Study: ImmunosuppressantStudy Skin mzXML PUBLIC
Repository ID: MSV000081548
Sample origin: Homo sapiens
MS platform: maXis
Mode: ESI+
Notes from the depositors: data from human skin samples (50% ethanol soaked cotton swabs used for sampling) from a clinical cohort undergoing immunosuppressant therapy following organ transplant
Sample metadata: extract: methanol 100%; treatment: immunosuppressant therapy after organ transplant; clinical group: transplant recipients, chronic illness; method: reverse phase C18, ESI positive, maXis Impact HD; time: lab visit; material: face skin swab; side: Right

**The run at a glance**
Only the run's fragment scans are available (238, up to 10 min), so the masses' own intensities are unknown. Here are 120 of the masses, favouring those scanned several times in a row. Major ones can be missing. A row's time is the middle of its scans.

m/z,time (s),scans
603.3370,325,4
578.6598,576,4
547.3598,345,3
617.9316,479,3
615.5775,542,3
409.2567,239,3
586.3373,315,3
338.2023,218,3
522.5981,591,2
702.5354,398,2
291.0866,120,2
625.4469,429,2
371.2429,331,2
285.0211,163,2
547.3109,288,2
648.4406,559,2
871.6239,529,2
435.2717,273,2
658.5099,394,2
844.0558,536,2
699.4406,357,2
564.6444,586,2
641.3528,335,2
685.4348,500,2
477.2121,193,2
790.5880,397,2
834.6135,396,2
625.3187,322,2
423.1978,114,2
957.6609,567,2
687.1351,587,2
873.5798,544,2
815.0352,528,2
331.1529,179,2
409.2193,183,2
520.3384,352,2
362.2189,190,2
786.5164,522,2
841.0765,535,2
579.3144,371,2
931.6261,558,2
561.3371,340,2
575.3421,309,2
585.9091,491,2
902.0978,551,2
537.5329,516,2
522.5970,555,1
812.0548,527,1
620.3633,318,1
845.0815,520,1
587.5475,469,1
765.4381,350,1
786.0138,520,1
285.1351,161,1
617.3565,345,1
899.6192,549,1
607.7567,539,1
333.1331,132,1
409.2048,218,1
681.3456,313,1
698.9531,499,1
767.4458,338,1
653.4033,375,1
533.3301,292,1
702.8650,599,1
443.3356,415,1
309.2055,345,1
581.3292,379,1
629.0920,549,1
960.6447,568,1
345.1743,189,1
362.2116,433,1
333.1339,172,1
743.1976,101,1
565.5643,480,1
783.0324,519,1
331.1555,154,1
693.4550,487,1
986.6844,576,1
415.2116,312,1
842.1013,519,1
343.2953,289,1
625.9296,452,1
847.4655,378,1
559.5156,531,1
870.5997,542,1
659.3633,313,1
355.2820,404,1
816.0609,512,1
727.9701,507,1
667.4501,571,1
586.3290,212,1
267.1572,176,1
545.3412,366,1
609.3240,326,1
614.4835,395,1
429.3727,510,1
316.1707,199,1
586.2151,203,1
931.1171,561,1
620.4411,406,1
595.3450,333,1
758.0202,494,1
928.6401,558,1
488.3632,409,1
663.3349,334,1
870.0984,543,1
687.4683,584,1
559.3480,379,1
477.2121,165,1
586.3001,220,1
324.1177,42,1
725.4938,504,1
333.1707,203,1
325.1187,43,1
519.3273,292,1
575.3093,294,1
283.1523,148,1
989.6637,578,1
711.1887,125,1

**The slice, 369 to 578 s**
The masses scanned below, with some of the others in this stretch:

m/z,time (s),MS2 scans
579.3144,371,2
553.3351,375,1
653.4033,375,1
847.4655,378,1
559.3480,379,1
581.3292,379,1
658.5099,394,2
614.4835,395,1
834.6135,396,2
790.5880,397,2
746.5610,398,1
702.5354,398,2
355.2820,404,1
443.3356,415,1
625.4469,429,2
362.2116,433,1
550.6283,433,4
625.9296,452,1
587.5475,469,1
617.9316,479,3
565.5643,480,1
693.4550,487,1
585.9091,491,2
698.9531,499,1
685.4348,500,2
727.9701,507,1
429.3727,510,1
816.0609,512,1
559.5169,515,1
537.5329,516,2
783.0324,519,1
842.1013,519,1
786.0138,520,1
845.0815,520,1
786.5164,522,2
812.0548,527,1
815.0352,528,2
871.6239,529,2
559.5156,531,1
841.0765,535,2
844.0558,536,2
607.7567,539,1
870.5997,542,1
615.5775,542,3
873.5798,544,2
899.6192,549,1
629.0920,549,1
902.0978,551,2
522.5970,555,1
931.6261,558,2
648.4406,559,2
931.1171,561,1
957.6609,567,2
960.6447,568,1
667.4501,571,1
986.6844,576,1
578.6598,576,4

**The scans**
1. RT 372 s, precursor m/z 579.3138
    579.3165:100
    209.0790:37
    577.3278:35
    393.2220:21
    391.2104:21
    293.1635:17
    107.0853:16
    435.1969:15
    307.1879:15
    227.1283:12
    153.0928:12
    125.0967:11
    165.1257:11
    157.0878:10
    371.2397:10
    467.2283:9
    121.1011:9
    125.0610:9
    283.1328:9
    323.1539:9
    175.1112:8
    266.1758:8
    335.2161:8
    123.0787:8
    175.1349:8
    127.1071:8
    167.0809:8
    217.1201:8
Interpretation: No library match. Formula: undetermined. Fragments with one fitting formula: 125.0967 C8H13O+, 121.1011 C9H13+, 107.0853 C8H11+.

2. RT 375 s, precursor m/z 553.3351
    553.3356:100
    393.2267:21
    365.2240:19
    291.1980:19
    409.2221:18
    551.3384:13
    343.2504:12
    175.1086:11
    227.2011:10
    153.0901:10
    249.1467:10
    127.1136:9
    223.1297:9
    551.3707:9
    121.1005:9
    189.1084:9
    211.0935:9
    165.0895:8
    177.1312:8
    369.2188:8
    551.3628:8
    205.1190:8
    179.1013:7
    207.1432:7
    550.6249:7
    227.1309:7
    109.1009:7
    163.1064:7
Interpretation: Composition C28H50NaO9+; not identified further. Another ion of the same compound would help confirm this.

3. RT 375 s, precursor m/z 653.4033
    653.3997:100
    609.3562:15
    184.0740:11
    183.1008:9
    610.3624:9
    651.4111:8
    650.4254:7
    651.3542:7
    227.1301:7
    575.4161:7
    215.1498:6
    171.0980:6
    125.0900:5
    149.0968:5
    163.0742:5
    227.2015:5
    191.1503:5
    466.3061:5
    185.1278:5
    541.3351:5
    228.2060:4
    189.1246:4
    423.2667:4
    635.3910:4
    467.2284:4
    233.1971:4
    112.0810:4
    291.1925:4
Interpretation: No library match. Formula: undetermined. Precursor loses H2O to 635.3910. Fragments with one fitting formula: 149.0968 C10H13O+.

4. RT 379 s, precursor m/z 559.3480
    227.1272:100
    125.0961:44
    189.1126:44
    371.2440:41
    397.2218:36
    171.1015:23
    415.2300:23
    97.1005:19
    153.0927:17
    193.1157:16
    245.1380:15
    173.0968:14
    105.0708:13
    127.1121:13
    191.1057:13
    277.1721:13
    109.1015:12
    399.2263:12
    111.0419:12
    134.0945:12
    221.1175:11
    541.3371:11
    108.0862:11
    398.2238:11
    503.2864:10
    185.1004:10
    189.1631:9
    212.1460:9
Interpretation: Ion formula probably C29H51O10+.
Annotated peaks: 541.3371 = C29H49O9+ | 503.2864 = C25H43O10+ | 397.2218 = C21H33O7+ | 371.2440 = C20H35O6+ | 245.1380 = C12H21O5+ | 227.1272 = C12H19O4+ | 221.1175 = C13H17O3+ | 191.1057 = C12H15O2+ | 189.1631 = C14H21+ | 189.1126 = C9H17O4+ | 173.0968 = C12H13O+ | 171.1015 = C9H15O3+ | 127.1121 = C8H15O+ | 125.0961 = C8H13O+ | 109.1015 = C8H13+ | 105.0708 = C8H9+ | 97.1005 = C7H13+

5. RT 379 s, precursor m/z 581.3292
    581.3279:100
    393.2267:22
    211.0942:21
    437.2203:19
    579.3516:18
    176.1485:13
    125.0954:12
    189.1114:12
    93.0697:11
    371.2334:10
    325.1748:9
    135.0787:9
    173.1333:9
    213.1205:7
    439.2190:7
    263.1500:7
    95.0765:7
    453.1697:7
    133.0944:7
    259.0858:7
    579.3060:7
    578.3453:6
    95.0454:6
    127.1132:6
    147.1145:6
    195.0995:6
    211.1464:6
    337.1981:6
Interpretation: Ion formula probably C29H50NaO10+. A better scan would help confirm this.

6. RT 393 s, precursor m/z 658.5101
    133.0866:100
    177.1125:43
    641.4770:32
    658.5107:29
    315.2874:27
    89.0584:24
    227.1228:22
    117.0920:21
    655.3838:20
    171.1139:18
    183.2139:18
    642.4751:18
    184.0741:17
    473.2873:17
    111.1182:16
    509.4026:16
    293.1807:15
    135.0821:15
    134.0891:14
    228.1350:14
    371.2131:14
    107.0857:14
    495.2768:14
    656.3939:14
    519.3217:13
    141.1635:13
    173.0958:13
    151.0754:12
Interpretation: Ion formula probably C33H72NO11+. A better scan would help confirm this.

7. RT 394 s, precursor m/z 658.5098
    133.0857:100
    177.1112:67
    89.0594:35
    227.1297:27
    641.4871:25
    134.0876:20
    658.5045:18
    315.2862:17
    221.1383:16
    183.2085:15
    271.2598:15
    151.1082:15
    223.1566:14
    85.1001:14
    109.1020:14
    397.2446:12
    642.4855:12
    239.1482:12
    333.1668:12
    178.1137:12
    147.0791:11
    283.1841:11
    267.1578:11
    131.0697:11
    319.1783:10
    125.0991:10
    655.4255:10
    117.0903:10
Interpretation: Ion formula probably C33H72NO11+. Likely class: Organooxygen compounds.
Annotated peaks: 658.5045 = C33H72NO11+ precursor | 641.4871 = C33H69O11+ | 267.1578 = C15H23O4+ | 239.1482 = C10H23O6+ | 227.1297 = C15H17NO+• | 223.1566 = C13H21NO2+• | 221.1383 = C10H21O5+ | 177.1112 = C8H17O4+ | 133.0857 = C6H13O3+ | 131.0697 = C6H11O3+ | 117.0903 = C6H13O2+ | 109.1020 = C8H13+ | 89.0594 = C4H9O2+

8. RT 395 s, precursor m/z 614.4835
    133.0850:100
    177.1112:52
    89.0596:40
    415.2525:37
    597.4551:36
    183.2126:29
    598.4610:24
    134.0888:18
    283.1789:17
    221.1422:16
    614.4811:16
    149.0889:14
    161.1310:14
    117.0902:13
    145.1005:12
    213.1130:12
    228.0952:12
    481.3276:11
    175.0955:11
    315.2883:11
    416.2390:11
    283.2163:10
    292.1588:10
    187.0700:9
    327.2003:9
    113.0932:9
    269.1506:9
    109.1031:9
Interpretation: Ion C31H68NO10+, likely [M+NH4]+ of C31H64O10; structure open. Likely class: Organooxygen compounds.
Chance of each structure for C31H64O10 [M+NH4]+: CCCCCCCCCCCCCOCCOCCOCCOCCOCCOCCOCCOCCOCCO, p=0.19 | something else, p=0.81
Annotated peaks: 614.4811 = C31H68NO10+ precursor | 597.4551 = C31H65O10+ | 415.2525 = C18H39O10+ | 327.2003 = C14H31O8+ | 315.2883 = C19H39O3+ | 283.1789 = C15H25NO4+• | 221.1422 = C13H19NO2+• | 213.1130 = C11H17O4+ | 177.1112 = C8H17O4+ | 175.0955 = C8H15O4+ | 145.1005 = C11H13+ | 133.0850 = C6H13O3+ | 117.0902 = C6H13O2+ | 89.0596 = C4H9O2+

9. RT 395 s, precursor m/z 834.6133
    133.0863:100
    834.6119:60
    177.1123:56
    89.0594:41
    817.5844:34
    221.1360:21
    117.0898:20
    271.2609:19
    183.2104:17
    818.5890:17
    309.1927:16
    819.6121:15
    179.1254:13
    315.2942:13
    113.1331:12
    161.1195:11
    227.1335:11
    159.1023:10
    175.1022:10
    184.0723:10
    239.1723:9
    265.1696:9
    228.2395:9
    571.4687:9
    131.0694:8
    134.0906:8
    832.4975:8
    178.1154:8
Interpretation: Ion formula probably C41H88NO15+. Likely class: Organooxygen compounds.
Chance of each structure for C41H84O15 [M+NH4]+: CCCCCCCCCCCCCOCCOCCOCCOCCOCCOCCOCCOCCOCCOCCOCCOCCOCCOCCO, p=0.32 | something else, p=0.68
Annotated peaks: 834.6119 = C41H88NO15+ precursor | 817.5844 = C41H85O15+ | 315.2942 = C22H37N+• | 309.1927 = C14H29O7+ | 183.2104 = C13H27+ | 177.1123 = C8H17O4+ | 161.1195 = C11H15N+• | 159.1023 = C8H15O3+ | 133.0863 = C6H13O3+ | 131.0694 = C6H11O3+ | 113.1331 = C8H17+ | 89.0594 = C4H9O2+

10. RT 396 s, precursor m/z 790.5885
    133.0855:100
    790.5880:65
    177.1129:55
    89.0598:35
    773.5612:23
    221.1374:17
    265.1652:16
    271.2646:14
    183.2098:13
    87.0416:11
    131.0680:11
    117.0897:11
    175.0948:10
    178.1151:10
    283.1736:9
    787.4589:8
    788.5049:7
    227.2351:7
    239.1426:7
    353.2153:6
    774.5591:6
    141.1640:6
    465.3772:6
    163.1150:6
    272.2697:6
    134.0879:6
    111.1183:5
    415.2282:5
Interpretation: Ion formula probably C39H84NO14+.
Chance of each structure for C39H80O14 [M+NH4]+: CCCCCCCCCCCCCOCCOCCOCCOCCOCCOCCOCCOCCOCCOCCOCCOCCOCCO, p=0.21 | CC(C)CCCCCCCCCCOCCOCCOCCOCCOCCOCCOCCOCCOCCOCCOCCOCCOCCO, p=0.04 | something else, p=0.75
Annotated peaks: 790.5880 = C39H84NO14+ precursor | 774.5591 = C38H80NO14+ | 773.5612 = C39H81O14+ | 465.3772 = C25H53O7+ | 353.2153 = C16H33O8+ | 283.1736 = C12H27O7+ | 271.2646 = C17H35O2+ | 265.1652 = C12H25O6+ | 239.1426 = C17H19O+ | 221.1374 = C10H21O5+ | 183.2098 = C13H27+ | 177.1129 = C8H17O4+ | 141.1640 = C10H21+ | 133.0855 = C6H13O3+ | 89.0598 = C4H9O2+

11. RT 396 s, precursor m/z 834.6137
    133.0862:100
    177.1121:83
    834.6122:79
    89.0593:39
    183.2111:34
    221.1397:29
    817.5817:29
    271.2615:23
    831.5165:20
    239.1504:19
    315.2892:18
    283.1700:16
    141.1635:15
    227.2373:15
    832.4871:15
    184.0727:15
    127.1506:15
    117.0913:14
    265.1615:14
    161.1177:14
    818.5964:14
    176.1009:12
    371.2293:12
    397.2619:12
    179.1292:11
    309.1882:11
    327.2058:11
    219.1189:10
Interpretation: Ion C41H88NO15+, likely [M+NH4]+ of C41H84O15; structure open.
Chance of each structure for C41H84O15 [M+NH4]+: CCCCCCCCCCCCCOCCOCCOCCOCCOCCOCCOCCOCCOCCOCCOCCOCCOCCOCCO, p=0.43 | something else, p=0.57
Annotated peaks: 834.6122 = C41H88NO15+ precursor | 397.2619 = C25H35NO3+• | 371.2293 = C16H35O9+ | 327.2058 = C17H29NO5+• | 315.2892 = C19H39O3+ | 283.1700 = C19H23O2+ | 239.1504 = C10H23O6+ | 227.2373 = C15H31O+ | 221.1397 = C10H21O5+ | 183.2111 = C13H27+ | 177.1121 = C8H17O4+ | 161.1177 = C8H17O3+ | 141.1635 = C10H21+ | 133.0862 = C6H13O3+ | 117.0913 = C6H13O2+ | 89.0593 = C4H9O2+

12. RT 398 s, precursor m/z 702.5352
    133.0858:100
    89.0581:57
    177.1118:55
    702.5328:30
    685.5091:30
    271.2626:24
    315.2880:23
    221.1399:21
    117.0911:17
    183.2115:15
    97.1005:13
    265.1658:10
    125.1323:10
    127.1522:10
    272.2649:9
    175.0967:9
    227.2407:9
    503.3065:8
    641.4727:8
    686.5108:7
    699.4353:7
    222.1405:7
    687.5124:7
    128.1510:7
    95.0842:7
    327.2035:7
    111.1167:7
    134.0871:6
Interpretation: Tentatively CCCCCCCCCCCCCOCCOCCOCCOCCOCCOCCOCCOCCOCCOCCOCCO or a related isomer (C35H72O12, [M+NH4]+). Likely class: Organooxygen compounds.
Chance of each structure for C35H72O12 [M+NH4]+: CCCCCCCCCCCCCOCCOCCOCCOCCOCCOCCOCCOCCOCCOCCOCCO, p=0.41 | CC(C)CCCCCCCCCCOCCOCCOCCOCCOCCOCCOCCOCCOCCOCCOCCO, p=0.07 | something else, p=0.52
Annotated peaks: 702.5328 = C35H76NO12+ precursor | 685.5091 = C35H73O12+ | 503.3065 = C22H47O12+ | 315.2880 = C19H39O3+ | 271.2626 = C17H35O2+ | 265.1658 = C12H25O6+ | 221.1399 = C10H21O5+ | 183.2115 = C13H27+ | 177.1118 = C8H17O4+ | 175.0967 = C8H15O4+ | 133.0858 = C6H13O3+ | 125.1323 = C9H17+ | 117.0911 = C6H13O2+ | 111.1167 = C8H15+ | 97.1005 = C7H13+

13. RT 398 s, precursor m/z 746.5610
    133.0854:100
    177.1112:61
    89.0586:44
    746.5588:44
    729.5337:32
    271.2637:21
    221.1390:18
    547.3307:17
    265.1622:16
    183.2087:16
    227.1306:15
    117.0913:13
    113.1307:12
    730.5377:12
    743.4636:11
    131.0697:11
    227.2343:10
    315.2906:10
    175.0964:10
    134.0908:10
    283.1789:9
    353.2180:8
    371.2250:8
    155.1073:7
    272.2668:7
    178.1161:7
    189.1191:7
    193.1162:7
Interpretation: Ion formula probably C37H80NO13+.
Chance of each structure for C37H76O13 [M+NH4]+: CCCCCCCCCCCCCOCCOCCOCCOCCOCCOCCOCCOCCOCCOCCOCCOCCO, p=0.28 | CC(C)CCCCCCCCCCOCCOCCOCCOCCOCCOCCOCCOCCOCCOCCOCCOCCO, p=0.04 | CCCCCCC(CCCCC)COCCOCCOCCOCCOCCOCCOCCOCCOCCOCCOCCOCCO, p=0.03 | something else, p=0.65
Annotated peaks: 746.5588 = C37H80NO13+ precursor | 729.5337 = C37H77O13+ | 547.3307 = C24H51O13+ | 353.2180 = C16H33O8+ | 315.2906 = C19H39O3+ | 271.2637 = C17H35O2+ | 227.1306 = C15H17NO+• | 221.1390 = C10H21O5+ | 177.1112 = C8H17O4+ | 175.0964 = C8H15O4+ | 155.1073 = C9H15O2+ | 133.0854 = C6H13O3+ | 131.0697 = C6H11O3+ | 117.0913 = C6H13O2+

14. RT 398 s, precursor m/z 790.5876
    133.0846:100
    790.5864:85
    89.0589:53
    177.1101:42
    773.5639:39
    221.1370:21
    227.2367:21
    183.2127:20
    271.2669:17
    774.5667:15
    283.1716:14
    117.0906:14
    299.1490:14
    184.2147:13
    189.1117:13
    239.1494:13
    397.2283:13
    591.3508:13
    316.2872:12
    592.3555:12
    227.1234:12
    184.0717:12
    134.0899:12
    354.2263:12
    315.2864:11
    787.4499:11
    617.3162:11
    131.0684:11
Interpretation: Ion formula probably C39H84NO14+. A better scan would help confirm this.

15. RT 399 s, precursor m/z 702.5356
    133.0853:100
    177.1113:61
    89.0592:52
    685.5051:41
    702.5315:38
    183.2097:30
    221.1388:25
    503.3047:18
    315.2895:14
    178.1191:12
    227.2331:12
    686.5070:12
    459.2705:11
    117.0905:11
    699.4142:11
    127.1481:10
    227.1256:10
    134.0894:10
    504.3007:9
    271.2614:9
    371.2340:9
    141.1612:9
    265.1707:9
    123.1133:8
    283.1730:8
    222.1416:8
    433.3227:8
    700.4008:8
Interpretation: Tentatively CCCCCCCCCCCCCOCCOCCOCCOCCOCCOCCOCCOCCOCCOCCOCCO or a related isomer (C35H72O12, [M+NH4]+). Likely class: Organooxygen compounds.
Chance of each structure for C35H72O12 [M+NH4]+: CCCCCCCCCCCCCOCCOCCOCCOCCOCCOCCOCCOCCOCCOCCOCCO, p=0.41 | CC(C)CCCCCCCCCCOCCOCCOCCOCCOCCOCCOCCOCCOCCOCCOCCO, p=0.07 | something else, p=0.52
Annotated peaks: 702.5315 = C35H76NO12+ precursor | 504.3007 = C21H46NO12+ | 503.3047 = C22H47O12+ | 315.2895 = C19H39O3+ | 221.1388 = C10H21O5+ | 183.2097 = C13H27+ | 177.1113 = C8H17O4+ | 133.0853 = C6H13O3+ | 127.1481 = C9H19+ | 117.0905 = C6H13O2+ | 89.0592 = C4H9O2+

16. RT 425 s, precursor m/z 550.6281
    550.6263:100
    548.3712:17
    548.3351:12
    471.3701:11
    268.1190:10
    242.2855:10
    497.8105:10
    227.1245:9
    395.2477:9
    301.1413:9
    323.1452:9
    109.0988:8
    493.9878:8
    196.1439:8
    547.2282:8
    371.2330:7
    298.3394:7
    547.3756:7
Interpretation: Ion formula probably C38H80N+.

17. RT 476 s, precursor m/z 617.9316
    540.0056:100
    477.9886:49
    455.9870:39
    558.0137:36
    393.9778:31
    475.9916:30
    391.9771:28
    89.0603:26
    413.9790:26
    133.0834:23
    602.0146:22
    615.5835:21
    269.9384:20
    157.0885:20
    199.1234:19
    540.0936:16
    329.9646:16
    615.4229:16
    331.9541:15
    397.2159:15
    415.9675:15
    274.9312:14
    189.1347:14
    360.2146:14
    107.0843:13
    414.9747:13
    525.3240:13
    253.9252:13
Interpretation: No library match. Formula: undetermined. Fragments with one fitting formula: 89.0603 C4H9O2+. Commonly read as 89.0603 (polyethylene glycol unit), though other structures fit.

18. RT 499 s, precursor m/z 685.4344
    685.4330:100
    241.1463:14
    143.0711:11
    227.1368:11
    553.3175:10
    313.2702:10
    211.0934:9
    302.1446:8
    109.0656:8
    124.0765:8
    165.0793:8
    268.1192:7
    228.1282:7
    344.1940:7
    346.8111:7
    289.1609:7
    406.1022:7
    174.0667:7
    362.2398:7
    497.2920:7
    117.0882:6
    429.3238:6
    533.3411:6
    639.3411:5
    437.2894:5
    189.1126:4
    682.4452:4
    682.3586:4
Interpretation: Ion formula probably C42H63NaO4P+. Another ion of the same compound would help confirm this.

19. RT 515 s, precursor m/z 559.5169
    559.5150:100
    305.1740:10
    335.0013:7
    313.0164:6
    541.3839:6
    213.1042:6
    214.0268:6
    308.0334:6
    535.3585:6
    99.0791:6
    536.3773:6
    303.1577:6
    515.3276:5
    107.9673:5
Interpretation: Composition C34H68N2NaO2+; not identified further. Another ion of the same compound would help confirm this.

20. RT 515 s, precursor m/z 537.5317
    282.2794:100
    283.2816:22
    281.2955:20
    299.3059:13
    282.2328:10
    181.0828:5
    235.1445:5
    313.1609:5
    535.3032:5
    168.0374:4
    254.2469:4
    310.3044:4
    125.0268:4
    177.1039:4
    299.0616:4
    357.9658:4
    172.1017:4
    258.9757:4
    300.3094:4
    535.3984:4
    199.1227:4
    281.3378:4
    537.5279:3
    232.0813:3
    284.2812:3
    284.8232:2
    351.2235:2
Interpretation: Ion formula probably C34H69N2O2+. A better scan would help confirm this.
Chance of each structure for C34H68N2O2 [M+H]+: N-[2-(hexadecanoylamino)ethyl]hexadecanamide, CCCCCCCCCCCCCCCC(=O)NCCNC(=O)CCCCCCCCCCCCCCC, p=0.21 | something else, p=0.79
Annotated peaks: 299.3059 = C18H39N2O+ | 282.2794 = C18H36NO+ | 281.2955 = C18H37N2+ | 254.2469 = C16H32NO+

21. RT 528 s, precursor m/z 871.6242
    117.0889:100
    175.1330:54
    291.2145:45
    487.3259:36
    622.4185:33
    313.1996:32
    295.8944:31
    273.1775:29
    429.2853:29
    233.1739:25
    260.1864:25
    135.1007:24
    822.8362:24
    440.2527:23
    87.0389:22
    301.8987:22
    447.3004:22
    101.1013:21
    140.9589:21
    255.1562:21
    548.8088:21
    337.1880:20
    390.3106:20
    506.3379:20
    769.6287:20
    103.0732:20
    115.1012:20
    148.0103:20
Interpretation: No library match. Formula: undetermined. Fragments with one fitting formula: 135.1007 C6H15O3+.

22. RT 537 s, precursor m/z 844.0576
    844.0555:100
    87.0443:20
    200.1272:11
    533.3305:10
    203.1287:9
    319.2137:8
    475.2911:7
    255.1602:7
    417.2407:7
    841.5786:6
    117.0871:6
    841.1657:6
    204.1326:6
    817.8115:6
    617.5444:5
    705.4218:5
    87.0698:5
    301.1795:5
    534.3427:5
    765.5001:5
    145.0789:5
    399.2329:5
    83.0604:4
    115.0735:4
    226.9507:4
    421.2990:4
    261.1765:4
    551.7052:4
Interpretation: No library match. Formula: undetermined. Fragments with one fitting formula: 87.0443 C4H7O2+, 83.0604 C4H7N2+.

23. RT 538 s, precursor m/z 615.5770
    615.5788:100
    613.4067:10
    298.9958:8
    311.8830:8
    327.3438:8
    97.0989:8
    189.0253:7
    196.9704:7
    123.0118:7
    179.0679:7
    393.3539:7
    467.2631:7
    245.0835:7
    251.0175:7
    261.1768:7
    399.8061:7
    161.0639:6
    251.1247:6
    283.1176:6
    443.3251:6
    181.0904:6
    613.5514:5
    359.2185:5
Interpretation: Composition C38H76N2NaO2+; not identified further. Another ion of the same compound would help confirm this.

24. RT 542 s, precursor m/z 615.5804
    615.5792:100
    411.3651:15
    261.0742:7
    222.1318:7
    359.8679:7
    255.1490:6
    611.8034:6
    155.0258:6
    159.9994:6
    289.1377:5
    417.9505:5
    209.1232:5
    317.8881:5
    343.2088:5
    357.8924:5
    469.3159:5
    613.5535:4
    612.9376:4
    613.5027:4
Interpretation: Ion formula probably C38H76N2NaO2+. Another ion of the same compound would help confirm this.

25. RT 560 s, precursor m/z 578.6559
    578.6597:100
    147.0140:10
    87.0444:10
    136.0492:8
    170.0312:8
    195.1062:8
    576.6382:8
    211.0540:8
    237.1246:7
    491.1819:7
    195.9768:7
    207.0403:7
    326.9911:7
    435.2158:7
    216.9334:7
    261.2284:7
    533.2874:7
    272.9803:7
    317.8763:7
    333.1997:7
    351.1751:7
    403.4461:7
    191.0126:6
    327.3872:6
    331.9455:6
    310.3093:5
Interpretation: Ion formula probably C40H84N+. A better scan would help confirm this.

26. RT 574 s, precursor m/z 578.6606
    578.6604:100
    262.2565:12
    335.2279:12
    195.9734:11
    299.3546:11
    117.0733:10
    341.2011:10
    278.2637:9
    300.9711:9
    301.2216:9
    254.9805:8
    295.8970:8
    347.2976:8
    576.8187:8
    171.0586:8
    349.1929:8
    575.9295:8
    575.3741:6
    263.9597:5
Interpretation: Ion formula probably C40H84N+. A better scan would help confirm this.

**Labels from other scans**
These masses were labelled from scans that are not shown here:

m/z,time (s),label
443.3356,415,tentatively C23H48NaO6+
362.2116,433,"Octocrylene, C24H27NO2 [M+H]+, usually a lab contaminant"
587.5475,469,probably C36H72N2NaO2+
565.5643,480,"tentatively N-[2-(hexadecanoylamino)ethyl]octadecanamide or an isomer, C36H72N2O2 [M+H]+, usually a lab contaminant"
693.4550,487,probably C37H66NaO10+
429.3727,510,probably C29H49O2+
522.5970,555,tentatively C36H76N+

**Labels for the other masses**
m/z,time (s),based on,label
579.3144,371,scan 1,unknown
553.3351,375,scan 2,probably C28H50NaO9+
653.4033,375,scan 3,unknown
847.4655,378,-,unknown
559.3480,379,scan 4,tentatively C29H51O10+
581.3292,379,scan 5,tentatively C29H50NaO10+
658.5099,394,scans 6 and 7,tentatively C33H72NO11+
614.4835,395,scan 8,probably C31H64O10 [M+NH4]+
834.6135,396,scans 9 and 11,probably C41H84O15 [M+NH4]+
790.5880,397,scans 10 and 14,tentatively C39H84NO14+
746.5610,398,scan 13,tentatively C37H80NO13+
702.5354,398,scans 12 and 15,"tentatively CCCCCCCCCCCCCOCCOCCOCCOCCOCCOCCOCCOCCOCCOCCOCCO or an isomer, C35H72O12 [M+NH4]+, usually a lab contaminant"
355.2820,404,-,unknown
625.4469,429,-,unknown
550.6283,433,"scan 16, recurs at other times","tentatively C38H80N+ (perhaps background, or a peak's tail)"
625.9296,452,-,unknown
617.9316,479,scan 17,unknown
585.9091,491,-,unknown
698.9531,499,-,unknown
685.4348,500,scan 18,tentatively C42H63NaO4P+
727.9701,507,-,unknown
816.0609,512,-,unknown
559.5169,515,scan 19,probably C34H68N2NaO2+
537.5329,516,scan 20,tentatively C34H69N2O2+
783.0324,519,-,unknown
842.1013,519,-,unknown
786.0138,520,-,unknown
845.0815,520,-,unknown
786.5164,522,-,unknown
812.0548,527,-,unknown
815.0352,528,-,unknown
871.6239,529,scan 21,unknown
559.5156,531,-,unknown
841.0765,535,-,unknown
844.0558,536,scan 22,unknown
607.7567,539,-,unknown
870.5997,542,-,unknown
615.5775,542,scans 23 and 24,probably C38H76N2NaO2+
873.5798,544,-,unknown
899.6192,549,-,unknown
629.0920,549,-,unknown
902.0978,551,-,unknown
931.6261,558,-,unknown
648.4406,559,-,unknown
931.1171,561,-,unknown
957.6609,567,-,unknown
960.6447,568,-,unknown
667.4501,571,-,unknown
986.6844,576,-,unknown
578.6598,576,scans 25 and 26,tentatively C40H84N+